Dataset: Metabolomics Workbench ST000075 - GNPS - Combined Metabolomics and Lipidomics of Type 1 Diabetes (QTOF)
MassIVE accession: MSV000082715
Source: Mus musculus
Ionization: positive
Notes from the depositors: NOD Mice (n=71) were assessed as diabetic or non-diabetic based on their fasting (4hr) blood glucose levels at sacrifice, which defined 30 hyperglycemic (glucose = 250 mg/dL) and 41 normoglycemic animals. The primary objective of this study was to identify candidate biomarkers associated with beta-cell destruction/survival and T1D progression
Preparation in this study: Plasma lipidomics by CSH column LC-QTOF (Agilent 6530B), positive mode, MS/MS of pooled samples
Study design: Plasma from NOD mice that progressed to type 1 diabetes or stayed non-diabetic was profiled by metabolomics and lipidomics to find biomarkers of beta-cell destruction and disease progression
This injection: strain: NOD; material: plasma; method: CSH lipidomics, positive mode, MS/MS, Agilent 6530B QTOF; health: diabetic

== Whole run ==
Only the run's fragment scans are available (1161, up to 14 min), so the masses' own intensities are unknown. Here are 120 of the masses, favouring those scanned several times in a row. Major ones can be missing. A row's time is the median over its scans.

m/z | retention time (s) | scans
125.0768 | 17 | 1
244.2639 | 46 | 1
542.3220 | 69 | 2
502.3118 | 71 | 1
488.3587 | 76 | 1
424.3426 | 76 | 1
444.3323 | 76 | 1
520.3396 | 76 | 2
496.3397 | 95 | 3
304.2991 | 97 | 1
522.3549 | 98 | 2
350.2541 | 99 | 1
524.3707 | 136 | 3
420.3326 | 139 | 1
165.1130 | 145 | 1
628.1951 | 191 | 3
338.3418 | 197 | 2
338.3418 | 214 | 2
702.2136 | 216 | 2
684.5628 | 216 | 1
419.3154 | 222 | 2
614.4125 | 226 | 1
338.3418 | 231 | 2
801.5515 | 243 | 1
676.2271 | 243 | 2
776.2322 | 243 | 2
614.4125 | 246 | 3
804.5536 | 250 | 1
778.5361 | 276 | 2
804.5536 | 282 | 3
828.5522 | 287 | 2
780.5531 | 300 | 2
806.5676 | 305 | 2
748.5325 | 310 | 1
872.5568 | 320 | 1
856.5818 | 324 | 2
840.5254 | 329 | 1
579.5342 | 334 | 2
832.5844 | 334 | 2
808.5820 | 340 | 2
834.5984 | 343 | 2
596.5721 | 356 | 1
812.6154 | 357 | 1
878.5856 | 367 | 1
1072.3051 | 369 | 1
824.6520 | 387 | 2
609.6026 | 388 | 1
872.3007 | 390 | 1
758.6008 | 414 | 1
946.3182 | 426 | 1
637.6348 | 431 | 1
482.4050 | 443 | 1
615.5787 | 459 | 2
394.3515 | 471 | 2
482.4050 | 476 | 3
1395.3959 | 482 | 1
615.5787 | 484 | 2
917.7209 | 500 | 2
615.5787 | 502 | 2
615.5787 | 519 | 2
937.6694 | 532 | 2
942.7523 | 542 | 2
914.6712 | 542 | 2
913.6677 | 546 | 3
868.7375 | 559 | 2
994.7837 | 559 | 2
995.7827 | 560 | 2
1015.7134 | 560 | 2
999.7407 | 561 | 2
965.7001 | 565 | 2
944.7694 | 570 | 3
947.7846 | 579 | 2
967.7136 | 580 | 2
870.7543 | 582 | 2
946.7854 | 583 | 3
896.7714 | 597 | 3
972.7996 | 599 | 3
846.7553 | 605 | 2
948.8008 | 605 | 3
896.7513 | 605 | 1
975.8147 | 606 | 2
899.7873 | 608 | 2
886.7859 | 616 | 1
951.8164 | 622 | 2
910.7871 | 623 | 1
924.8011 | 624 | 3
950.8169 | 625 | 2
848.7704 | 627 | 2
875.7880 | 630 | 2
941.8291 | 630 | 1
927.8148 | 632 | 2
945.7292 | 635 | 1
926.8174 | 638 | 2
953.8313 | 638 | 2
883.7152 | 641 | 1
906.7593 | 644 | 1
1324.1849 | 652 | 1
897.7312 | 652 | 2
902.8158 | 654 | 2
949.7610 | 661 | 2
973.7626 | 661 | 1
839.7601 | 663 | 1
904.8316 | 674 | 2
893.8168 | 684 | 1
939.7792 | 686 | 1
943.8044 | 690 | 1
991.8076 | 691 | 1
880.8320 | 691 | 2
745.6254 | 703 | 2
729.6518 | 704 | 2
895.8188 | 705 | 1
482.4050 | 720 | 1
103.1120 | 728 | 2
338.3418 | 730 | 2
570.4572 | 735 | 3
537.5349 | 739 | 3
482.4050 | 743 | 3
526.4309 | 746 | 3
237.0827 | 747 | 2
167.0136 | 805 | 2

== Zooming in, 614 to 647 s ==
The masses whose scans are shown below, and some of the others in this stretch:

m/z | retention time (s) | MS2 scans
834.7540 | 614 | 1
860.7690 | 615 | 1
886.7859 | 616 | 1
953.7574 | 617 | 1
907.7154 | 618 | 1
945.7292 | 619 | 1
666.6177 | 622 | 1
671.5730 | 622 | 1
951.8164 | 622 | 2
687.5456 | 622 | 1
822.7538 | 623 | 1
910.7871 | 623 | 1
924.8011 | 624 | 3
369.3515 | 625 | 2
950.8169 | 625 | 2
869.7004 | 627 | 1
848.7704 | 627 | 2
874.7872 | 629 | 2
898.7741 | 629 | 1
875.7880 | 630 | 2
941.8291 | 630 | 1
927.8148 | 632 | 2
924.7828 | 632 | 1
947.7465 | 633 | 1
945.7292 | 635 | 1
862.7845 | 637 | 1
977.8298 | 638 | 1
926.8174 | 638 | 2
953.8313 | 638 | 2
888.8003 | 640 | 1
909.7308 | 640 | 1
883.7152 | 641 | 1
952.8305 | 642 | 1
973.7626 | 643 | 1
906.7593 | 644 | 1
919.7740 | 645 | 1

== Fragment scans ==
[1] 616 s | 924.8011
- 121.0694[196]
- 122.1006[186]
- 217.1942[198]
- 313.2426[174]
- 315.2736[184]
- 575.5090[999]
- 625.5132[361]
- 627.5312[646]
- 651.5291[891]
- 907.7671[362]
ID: Composition C59H106NO6+; not identified further.

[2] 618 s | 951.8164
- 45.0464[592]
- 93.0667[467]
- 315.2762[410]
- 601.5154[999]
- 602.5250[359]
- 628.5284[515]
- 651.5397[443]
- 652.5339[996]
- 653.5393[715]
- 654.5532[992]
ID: Tentative composition C61H108NO6+. The selected precursor is its M+1 isotope peak.

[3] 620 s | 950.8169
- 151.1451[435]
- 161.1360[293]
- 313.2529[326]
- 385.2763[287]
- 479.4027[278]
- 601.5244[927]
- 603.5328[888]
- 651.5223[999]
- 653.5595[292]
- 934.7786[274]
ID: Composition C61H108NO6+; not identified further. Estimated probability 1.00. Class: Glycerolipids.
Peaks: 313.2529 = C22H33O+ | 385.2763 = C28H35N+• | 603.5328 = C39H71O4+ | 651.5223 = C42H69NO4+•

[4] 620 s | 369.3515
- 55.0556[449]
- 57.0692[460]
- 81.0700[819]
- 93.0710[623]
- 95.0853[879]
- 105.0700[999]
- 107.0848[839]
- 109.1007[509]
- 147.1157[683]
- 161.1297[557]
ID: Composition C27H45+; not identified further. Estimated probability 0.98. Class: Steroids and steroid derivatives. This scan alone may not settle the call.
Peaks: 57.0692 = C4H9+ | 81.0700 = C6H9+ | 95.0853 = C7H11+ | 105.0700 = C8H9+ | 107.0848 = C8H11+ | 109.1007 = C8H13+
Candidates, with the chance of each: Cholestan-3-One, CC(C)CCCC(C)C1CCC2C3CCC4CC(=O)CCC4(C)C3CCC12C as [M+H-H2O]+: 0.16 | 5-beta-cholestan-3-beta,6-beta-diol, CC(C)CCCC(C)C1CCC2C3CC(O)C4CC(O)CCC4(C)C3CCC12C as [M+H-2H2O]+: 0.06 | 5beta-cholestane-3alpha,7alpha-diol, CC(C)CCCC(C)C1CCC2C3C(O)CC4CC(O)CCC4(C)C3CCC12C as [M+H-2H2O]+: 0.06 | 5alpha-Hydroxycholesterol, CC(C)CCCC(C)C1CCC2C3CCC4(O)CC(O)CCC4(C)C3CCC12C as [M+H-2H2O]+: 0.05 | CC(C)CCCC(C)C1CCC2C3CCC4CC(O)CC(O)C4(C)C3CCC12C as [M+H-2H2O]+: 0.05 | not listed: 0.62

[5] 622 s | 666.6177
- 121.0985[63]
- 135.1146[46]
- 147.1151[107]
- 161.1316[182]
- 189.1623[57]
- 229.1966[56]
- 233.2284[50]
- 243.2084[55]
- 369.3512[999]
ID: cholesteryl ester; CE 18:2; C45H76O2; [M+NH4]+.
Peaks: 161.1316 = C12H17+ | 369.3512 = C27H45+

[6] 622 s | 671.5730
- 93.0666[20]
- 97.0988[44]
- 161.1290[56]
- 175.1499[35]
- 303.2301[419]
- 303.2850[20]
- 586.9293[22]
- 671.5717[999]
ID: Comes out with scan 5, and the two masses fit one molecule, C45H76O2, as [M+NH4]+ there and [M+Na]+ here. [M+Na]+ of CE 18:2, C45H76O2. This ion alone may not settle the call. Estimated probability 0.93.

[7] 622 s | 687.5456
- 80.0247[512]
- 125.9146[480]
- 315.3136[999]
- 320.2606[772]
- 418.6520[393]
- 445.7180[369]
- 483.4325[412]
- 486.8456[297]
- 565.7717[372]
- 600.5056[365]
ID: Comes out with scan 5, and the two masses fit one molecule, C45H76O2, as [M+NH4]+ there and [M+K]+ here. That would make the ion C45H76KO2+.

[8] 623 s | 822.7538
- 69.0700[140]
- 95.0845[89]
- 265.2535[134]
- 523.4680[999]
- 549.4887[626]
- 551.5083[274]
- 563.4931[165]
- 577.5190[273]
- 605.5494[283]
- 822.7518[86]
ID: Level 3: TG 48:1 | C51H96O6 | [M+NH4]+.
Peaks: 69.0700 = C5H9+ | 95.0845 = C7H11+ | 265.2535 = C18H33O+ | 549.4887 = C35H65O4+ | 563.4931 = C35H65NO4+• | 577.5190 = C37H69O4+ | 605.5494 = C39H73O4+ | 822.7518 = precursor

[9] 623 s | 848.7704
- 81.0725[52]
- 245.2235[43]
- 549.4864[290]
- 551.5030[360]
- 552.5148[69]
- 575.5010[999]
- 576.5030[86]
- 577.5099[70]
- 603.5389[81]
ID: triacylglycerol; TG 50:2; C53H98O6; [M+NH4]+.
Peaks: 549.4864 = C35H65O4+ | 551.5030 = C35H67O4+ | 575.5010 = C37H67O4+

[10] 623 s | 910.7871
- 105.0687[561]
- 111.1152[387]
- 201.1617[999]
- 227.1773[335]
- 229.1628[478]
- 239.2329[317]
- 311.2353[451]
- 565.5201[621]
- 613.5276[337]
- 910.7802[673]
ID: Tentative composition C58H104NO6+.

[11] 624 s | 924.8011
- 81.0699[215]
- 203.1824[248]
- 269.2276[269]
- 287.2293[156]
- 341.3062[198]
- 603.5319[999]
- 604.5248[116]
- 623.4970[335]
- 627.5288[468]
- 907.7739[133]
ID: Tentative: TG 56:6 (C59H102O6, [M+NH4]+).
Peaks: 341.3062 = C21H41O3+ | 603.5319 = C39H71O4+

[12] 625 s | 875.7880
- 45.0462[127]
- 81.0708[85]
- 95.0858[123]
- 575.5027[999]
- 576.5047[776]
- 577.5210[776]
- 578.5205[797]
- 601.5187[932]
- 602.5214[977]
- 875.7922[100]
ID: Tentative composition C55H104NO6+.

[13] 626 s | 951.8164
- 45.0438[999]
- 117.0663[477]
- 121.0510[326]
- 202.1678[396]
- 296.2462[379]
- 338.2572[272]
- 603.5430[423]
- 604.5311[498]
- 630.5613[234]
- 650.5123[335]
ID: Tentative composition C61H108NO6+. The selected precursor is its M+1 isotope peak.

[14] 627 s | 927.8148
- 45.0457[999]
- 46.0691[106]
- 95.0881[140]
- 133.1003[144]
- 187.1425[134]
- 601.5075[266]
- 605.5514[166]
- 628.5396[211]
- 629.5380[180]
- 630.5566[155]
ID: Tentative composition C59H108NO6+. The selected precursor is its M+1 isotope peak.

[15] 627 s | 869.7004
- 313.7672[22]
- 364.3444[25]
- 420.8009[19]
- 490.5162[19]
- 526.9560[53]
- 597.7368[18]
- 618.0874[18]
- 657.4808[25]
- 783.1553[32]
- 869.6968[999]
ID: Elutes with scan 9, and together they fit one molecule, C53H98O6, as [M+NH4]+ there and [M+K]+ here. That would make the ion C53H98KO6+.

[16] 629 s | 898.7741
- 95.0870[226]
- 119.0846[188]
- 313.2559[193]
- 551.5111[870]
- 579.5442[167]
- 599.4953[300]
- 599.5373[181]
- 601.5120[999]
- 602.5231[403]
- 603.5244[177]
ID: By mass alone: 119.0846 C9H11+. Formula: undetermined. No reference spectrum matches.

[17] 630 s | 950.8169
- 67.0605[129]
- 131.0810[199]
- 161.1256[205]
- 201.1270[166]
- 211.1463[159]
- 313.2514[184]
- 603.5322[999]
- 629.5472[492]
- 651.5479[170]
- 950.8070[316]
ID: C61H108NO6+; most likely C61H104O6 as [M+NH4]+. No structure assigned. Estimated probability 0.95. Class: Glycerolipids.
Peaks: 201.1270 = C14H17O+ | 313.2514 = C22H33O+ | 603.5322 = C39H71O4+ | 629.5472 = C41H73O4+ | 950.8070 = precursor

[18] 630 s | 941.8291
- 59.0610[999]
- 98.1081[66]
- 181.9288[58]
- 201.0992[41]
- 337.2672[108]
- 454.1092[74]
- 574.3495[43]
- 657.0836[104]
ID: Composition C59H109N2O6+; not identified further. This ion alone may not settle the call. Estimated probability 0.91.
Peaks: 59.0610 = C2H7N2+

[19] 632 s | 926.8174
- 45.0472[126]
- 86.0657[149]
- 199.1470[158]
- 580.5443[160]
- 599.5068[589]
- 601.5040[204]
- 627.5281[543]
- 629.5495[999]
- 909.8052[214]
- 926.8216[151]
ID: Composition C59H108NO6+; not identified further. Estimated probability 1.00.
Peaks: 199.1470 = C15H19+ | 580.5443 = C40H70NO+ | 601.5040 = C38H67NO4+• | 629.5495 = C41H73O4+ | 926.8216 = precursor

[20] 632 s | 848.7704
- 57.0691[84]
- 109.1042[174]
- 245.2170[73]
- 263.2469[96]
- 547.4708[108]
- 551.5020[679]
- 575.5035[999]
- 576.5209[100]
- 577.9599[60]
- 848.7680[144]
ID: Level 3: TG 50:2 | C53H98O6 | [M+NH4]+.
Peaks: 57.0691 = C4H9+ | 547.4708 = C35H63O4+ | 551.5020 = C35H67O4+ | 575.5035 = C37H67O4+ | 576.5209 = C33H70NO6+ | 848.7680 = precursor

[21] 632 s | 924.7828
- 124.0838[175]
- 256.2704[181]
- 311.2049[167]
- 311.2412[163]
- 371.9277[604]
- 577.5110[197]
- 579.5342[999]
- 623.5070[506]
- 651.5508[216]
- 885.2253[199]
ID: Formula: undetermined. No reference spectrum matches.

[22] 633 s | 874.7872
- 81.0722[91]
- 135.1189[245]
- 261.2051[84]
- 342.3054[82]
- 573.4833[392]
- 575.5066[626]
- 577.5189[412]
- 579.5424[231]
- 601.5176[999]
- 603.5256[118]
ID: Level 3: TG 52:3 | C55H100O6 | [M+NH4]+.
Peaks: 261.2051 = C14H29O4+ | 577.5189 = C37H69O4+ | 601.5176 = C39H69O4+

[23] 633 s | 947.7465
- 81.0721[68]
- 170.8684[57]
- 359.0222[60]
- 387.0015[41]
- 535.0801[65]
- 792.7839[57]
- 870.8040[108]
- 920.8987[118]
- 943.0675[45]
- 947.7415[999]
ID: Composition C59H104KO6+; not identified further. This ion alone may not settle the call.

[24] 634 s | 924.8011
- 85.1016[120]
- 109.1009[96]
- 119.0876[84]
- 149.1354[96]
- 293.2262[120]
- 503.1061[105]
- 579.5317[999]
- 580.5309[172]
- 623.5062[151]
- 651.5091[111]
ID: Tentative composition C59H106NO6+.
Peaks: 85.1016 = C6H13+ | 109.1009 = C8H13+ | 293.2262 = C22H29+ | 579.5317 = C37H71O4+ | 580.5309 = C36H70NO4+

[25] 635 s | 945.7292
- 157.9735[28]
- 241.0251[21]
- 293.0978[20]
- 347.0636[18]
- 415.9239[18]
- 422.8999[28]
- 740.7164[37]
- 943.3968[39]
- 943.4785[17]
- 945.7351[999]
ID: Composition C59H102KO6+; not identified further. This ion alone may not settle the call.

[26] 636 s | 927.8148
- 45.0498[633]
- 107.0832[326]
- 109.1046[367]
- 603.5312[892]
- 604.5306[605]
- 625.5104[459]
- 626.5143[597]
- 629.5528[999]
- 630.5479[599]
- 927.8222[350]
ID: Tentative composition C59H108NO6+. The selected precursor is its M+1 isotope peak.

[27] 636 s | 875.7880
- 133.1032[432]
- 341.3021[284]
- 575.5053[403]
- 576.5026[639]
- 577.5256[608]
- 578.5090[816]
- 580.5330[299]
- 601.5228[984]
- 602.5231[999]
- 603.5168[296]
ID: Tentative composition C55H104NO6+. The selected precursor is its M+1 isotope peak.

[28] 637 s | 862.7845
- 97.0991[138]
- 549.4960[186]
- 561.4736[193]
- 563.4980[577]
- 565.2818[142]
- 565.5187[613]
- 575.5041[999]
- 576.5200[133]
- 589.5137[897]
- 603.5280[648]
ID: C54H104NO6+; most likely C54H100O6 as [M+NH4]+. No structure assigned.

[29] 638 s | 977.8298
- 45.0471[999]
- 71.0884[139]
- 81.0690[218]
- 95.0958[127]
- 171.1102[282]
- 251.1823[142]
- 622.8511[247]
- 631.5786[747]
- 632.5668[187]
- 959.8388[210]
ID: Tentative composition C63H110NO6+. The selected precursor is its M+1 isotope peak.

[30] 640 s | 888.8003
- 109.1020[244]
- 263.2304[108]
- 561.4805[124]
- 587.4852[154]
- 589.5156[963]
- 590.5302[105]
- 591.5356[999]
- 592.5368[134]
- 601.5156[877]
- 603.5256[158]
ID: Level 3: TG 53:3 | C56H102O6 | [M+NH4]+.
Peaks: 109.1020 = C8H13+ | 589.5156 = C38H69O4+ | 591.5356 = C38H71O4+ | 601.5156 = C39H69O4+

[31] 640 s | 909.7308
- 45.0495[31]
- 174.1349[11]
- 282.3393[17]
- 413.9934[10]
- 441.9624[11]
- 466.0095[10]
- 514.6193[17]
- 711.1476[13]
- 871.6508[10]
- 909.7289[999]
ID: Comes out with scan 30, and together they fit one molecule, C56H102O6, as [M+NH4]+ there and [M+K]+ here. The ion is then C56H102KO6+.

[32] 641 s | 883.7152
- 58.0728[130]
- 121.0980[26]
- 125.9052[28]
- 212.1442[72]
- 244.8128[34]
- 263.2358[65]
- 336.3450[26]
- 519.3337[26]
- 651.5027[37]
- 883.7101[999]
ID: Comes out with scan 28, and together they fit one molecule, C54H100O6, as [M+NH4]+ there and [M+K]+ here. That would make the ion C54H100KO6+.

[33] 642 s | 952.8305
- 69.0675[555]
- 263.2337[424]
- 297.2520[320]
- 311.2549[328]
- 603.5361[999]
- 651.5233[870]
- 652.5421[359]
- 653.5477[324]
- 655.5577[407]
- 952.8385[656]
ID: Precursor ion composition C61H110NO6+; no structure assigned.
Peaks: 603.5361 = C39H71O4+ | 651.5233 = C42H69NO4+• | 652.5421 = C43H72O4+• | 653.5477 = C43H73O4+ | 952.8385 = precursor

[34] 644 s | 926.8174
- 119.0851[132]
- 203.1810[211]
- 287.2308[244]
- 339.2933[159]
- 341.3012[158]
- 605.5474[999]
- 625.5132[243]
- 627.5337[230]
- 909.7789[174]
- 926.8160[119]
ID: C59H108NO6+; most likely C59H104O6 as [M+NH4]+. No structure assigned. Estimated probability 0.99. Class: Glycerolipids.
Peaks: 119.0851 = C9H11+ | 339.2933 = C24H37N+• | 605.5474 = C39H73O4+ | 627.5337 = C41H71O4+ | 926.8160 = precursor

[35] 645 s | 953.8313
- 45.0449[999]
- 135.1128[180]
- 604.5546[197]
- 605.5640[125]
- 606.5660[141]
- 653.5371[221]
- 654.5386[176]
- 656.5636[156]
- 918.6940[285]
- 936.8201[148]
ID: Tentative composition C61H110NO6+. The selected precursor is its M+1 isotope peak.

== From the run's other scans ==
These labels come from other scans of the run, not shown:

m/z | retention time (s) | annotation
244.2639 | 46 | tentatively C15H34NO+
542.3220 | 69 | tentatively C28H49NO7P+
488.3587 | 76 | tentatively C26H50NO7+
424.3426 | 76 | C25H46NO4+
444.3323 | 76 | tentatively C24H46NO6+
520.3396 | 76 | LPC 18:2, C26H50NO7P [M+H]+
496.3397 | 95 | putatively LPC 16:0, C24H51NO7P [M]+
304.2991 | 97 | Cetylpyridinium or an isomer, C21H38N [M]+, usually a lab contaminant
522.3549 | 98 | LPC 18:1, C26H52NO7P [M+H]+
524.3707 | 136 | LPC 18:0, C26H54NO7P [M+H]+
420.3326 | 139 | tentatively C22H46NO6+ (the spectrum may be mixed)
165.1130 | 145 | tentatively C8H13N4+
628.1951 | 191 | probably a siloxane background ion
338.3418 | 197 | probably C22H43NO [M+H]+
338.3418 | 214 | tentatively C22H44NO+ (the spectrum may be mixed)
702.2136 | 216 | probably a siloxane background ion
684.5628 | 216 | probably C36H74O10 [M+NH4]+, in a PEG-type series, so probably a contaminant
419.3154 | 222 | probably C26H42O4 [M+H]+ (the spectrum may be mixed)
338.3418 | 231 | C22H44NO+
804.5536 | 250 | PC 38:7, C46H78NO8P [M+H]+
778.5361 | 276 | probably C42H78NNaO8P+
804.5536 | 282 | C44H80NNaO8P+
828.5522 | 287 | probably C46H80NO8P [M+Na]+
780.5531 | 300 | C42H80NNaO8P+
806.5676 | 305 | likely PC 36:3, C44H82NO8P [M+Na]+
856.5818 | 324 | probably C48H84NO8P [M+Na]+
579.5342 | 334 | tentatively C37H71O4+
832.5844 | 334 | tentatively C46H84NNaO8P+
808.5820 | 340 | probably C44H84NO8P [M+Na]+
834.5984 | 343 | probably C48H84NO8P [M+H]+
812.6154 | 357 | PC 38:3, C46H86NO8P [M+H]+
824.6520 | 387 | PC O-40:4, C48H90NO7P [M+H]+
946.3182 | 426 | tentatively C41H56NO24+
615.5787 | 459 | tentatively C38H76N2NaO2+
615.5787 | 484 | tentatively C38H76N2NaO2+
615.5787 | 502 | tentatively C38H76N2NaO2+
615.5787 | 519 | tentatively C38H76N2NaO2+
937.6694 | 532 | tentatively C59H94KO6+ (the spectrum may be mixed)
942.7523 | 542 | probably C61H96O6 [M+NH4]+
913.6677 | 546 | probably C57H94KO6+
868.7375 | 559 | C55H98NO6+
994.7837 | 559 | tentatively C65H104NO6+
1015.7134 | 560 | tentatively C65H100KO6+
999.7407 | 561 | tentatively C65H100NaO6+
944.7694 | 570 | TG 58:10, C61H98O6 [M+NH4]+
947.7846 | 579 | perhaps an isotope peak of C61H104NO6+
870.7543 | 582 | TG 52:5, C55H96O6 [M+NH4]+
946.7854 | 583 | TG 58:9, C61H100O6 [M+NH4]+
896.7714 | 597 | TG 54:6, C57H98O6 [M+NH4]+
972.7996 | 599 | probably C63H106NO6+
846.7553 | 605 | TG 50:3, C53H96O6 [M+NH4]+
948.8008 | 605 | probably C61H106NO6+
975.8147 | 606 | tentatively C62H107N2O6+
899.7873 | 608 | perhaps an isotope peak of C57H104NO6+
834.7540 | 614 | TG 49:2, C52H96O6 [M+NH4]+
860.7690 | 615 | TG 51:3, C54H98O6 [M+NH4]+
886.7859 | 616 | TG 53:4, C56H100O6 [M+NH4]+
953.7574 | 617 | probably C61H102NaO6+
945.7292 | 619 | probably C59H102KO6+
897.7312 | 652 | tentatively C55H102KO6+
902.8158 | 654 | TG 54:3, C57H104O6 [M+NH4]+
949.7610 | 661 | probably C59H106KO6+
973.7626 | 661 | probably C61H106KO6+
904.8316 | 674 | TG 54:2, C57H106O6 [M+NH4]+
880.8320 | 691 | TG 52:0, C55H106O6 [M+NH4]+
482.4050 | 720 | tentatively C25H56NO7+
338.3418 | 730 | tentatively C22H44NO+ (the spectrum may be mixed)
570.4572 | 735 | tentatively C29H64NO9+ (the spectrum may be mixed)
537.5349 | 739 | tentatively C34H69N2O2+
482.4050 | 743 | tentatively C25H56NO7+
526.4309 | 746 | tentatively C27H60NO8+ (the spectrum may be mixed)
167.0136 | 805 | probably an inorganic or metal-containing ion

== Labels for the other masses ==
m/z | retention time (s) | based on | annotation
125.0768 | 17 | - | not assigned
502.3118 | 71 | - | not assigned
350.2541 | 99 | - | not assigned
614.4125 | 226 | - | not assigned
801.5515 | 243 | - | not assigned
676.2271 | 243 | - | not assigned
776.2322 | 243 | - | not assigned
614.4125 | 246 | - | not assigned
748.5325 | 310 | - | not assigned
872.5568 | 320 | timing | probably [M+K]+ of the molecule that gives 856.5818 (C48H84NO8P)
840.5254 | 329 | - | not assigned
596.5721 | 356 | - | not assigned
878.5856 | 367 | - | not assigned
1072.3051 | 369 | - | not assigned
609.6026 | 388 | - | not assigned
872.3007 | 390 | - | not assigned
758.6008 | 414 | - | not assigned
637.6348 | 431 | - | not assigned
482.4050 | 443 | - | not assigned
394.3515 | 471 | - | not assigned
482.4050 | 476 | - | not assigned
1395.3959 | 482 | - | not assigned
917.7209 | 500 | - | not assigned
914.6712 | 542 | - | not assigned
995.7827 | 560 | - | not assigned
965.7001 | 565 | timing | probably [M+K]+ of the molecule that gives 944.7694 (TG 58:10)
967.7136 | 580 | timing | probably [M+K]+ of the molecule that gives 946.7854 (TG 58:9)
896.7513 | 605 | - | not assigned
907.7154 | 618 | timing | probably [M+K]+ of the molecule that gives 886.7859 (TG 53:4)
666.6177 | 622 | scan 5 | CE 18:2, C45H76O2 [M+NH4]+
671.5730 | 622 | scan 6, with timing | probably [M+Na]+ of the molecule that gives 666.6177 (CE 18:2)
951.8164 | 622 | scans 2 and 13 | perhaps an isotope peak of C61H108NO6+
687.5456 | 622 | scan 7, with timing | probably [M+K]+ of the molecule that gives 666.6177 (CE 18:2)
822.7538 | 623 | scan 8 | TG 48:1, C51H96O6 [M+NH4]+
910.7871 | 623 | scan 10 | tentatively C58H104NO6+
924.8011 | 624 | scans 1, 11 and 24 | tentatively TG 56:6 or an isomer, C59H102O6 [M+NH4]+
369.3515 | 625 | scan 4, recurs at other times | probably C27H45+ (perhaps background, or a peak's tail)
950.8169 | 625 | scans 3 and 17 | probably C61H104O6 [M+NH4]+
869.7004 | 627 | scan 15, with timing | probably [M+K]+ of the molecule that gives 848.7704 (TG 50:2)
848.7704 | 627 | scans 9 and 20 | TG 50:2, C53H98O6 [M+NH4]+
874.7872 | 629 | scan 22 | TG 52:3, C55H100O6 [M+NH4]+
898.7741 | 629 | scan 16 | not assigned
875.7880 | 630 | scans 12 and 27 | perhaps an isotope peak of C55H104NO6+
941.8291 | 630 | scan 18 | probably C59H109N2O6+
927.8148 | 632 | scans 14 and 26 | perhaps an isotope peak of C59H108NO6+
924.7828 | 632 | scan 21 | not assigned
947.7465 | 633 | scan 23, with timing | probably [M+K]+ of the molecule that gives 926.8174 (C59H104O6)
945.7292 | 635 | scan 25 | probably C59H102KO6+
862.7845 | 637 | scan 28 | probably C54H100O6 [M+NH4]+
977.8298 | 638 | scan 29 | perhaps an isotope peak of C63H110NO6+
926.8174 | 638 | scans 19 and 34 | probably C59H104O6 [M+NH4]+
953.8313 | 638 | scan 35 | perhaps an isotope peak of C61H110NO6+
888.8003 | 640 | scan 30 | TG 53:3, C56H102O6 [M+NH4]+
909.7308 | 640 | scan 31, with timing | probably [M+K]+ of the molecule that gives 888.8003 (TG 53:3)
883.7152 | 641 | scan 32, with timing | probably [M+K]+ of the molecule that gives 862.7845 (C54H100O6)
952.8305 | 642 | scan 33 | C61H110NO6+
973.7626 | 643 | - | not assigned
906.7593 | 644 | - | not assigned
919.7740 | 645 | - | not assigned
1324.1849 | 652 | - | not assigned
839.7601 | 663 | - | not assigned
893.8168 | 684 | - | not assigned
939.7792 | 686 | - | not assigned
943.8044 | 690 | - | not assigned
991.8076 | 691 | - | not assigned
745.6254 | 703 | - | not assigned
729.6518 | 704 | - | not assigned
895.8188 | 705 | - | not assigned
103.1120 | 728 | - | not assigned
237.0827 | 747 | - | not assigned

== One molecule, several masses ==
- At 324 s, 2 masses probably come from one molecule, C48H84NO8P: 856.5818 [M+Na]+ and 872.5568 [M+K]+.
- At 570 s, 2 masses probably come from one molecule, TG 58:10 (C61H98O6): 944.7694 [M+NH4]+ and 965.7001 [M+K]+.
- At 583 s, 2 masses probably come from one molecule, TG 58:9 (C61H100O6): 946.7854 [M+NH4]+ and 967.7136 [M+K]+.
- At 616 s, 2 masses probably come from one molecule, TG 53:4 (C56H100O6): 886.7859 [M+NH4]+ and 907.7154 [M+K]+.
- At 622 s, 3 masses probably come from one molecule, CE 18:2 (C45H76O2): 666.6177 [M+NH4]+, 671.5730 [M+Na]+ and 687.5456 [M+K]+.
- At 627 s, 2 masses probably come from one molecule, TG 50:2 (C53H98O6): 848.7704 [M+NH4]+ and 869.7004 [M+K]+.
- At 637 s, 2 masses probably come from one molecule, C54H100O6: 862.7845 [M+NH4]+ and 883.7152 [M+K]+.
- At 638 s, 2 masses probably come from one molecule, C59H104O6: 926.8174 [M+NH4]+ and 947.7465 [M+K]+.
- At 640 s, 2 masses probably come from one molecule, TG 53:3 (C56H102O6): 888.8003 [M+NH4]+ and 909.7308 [M+K]+.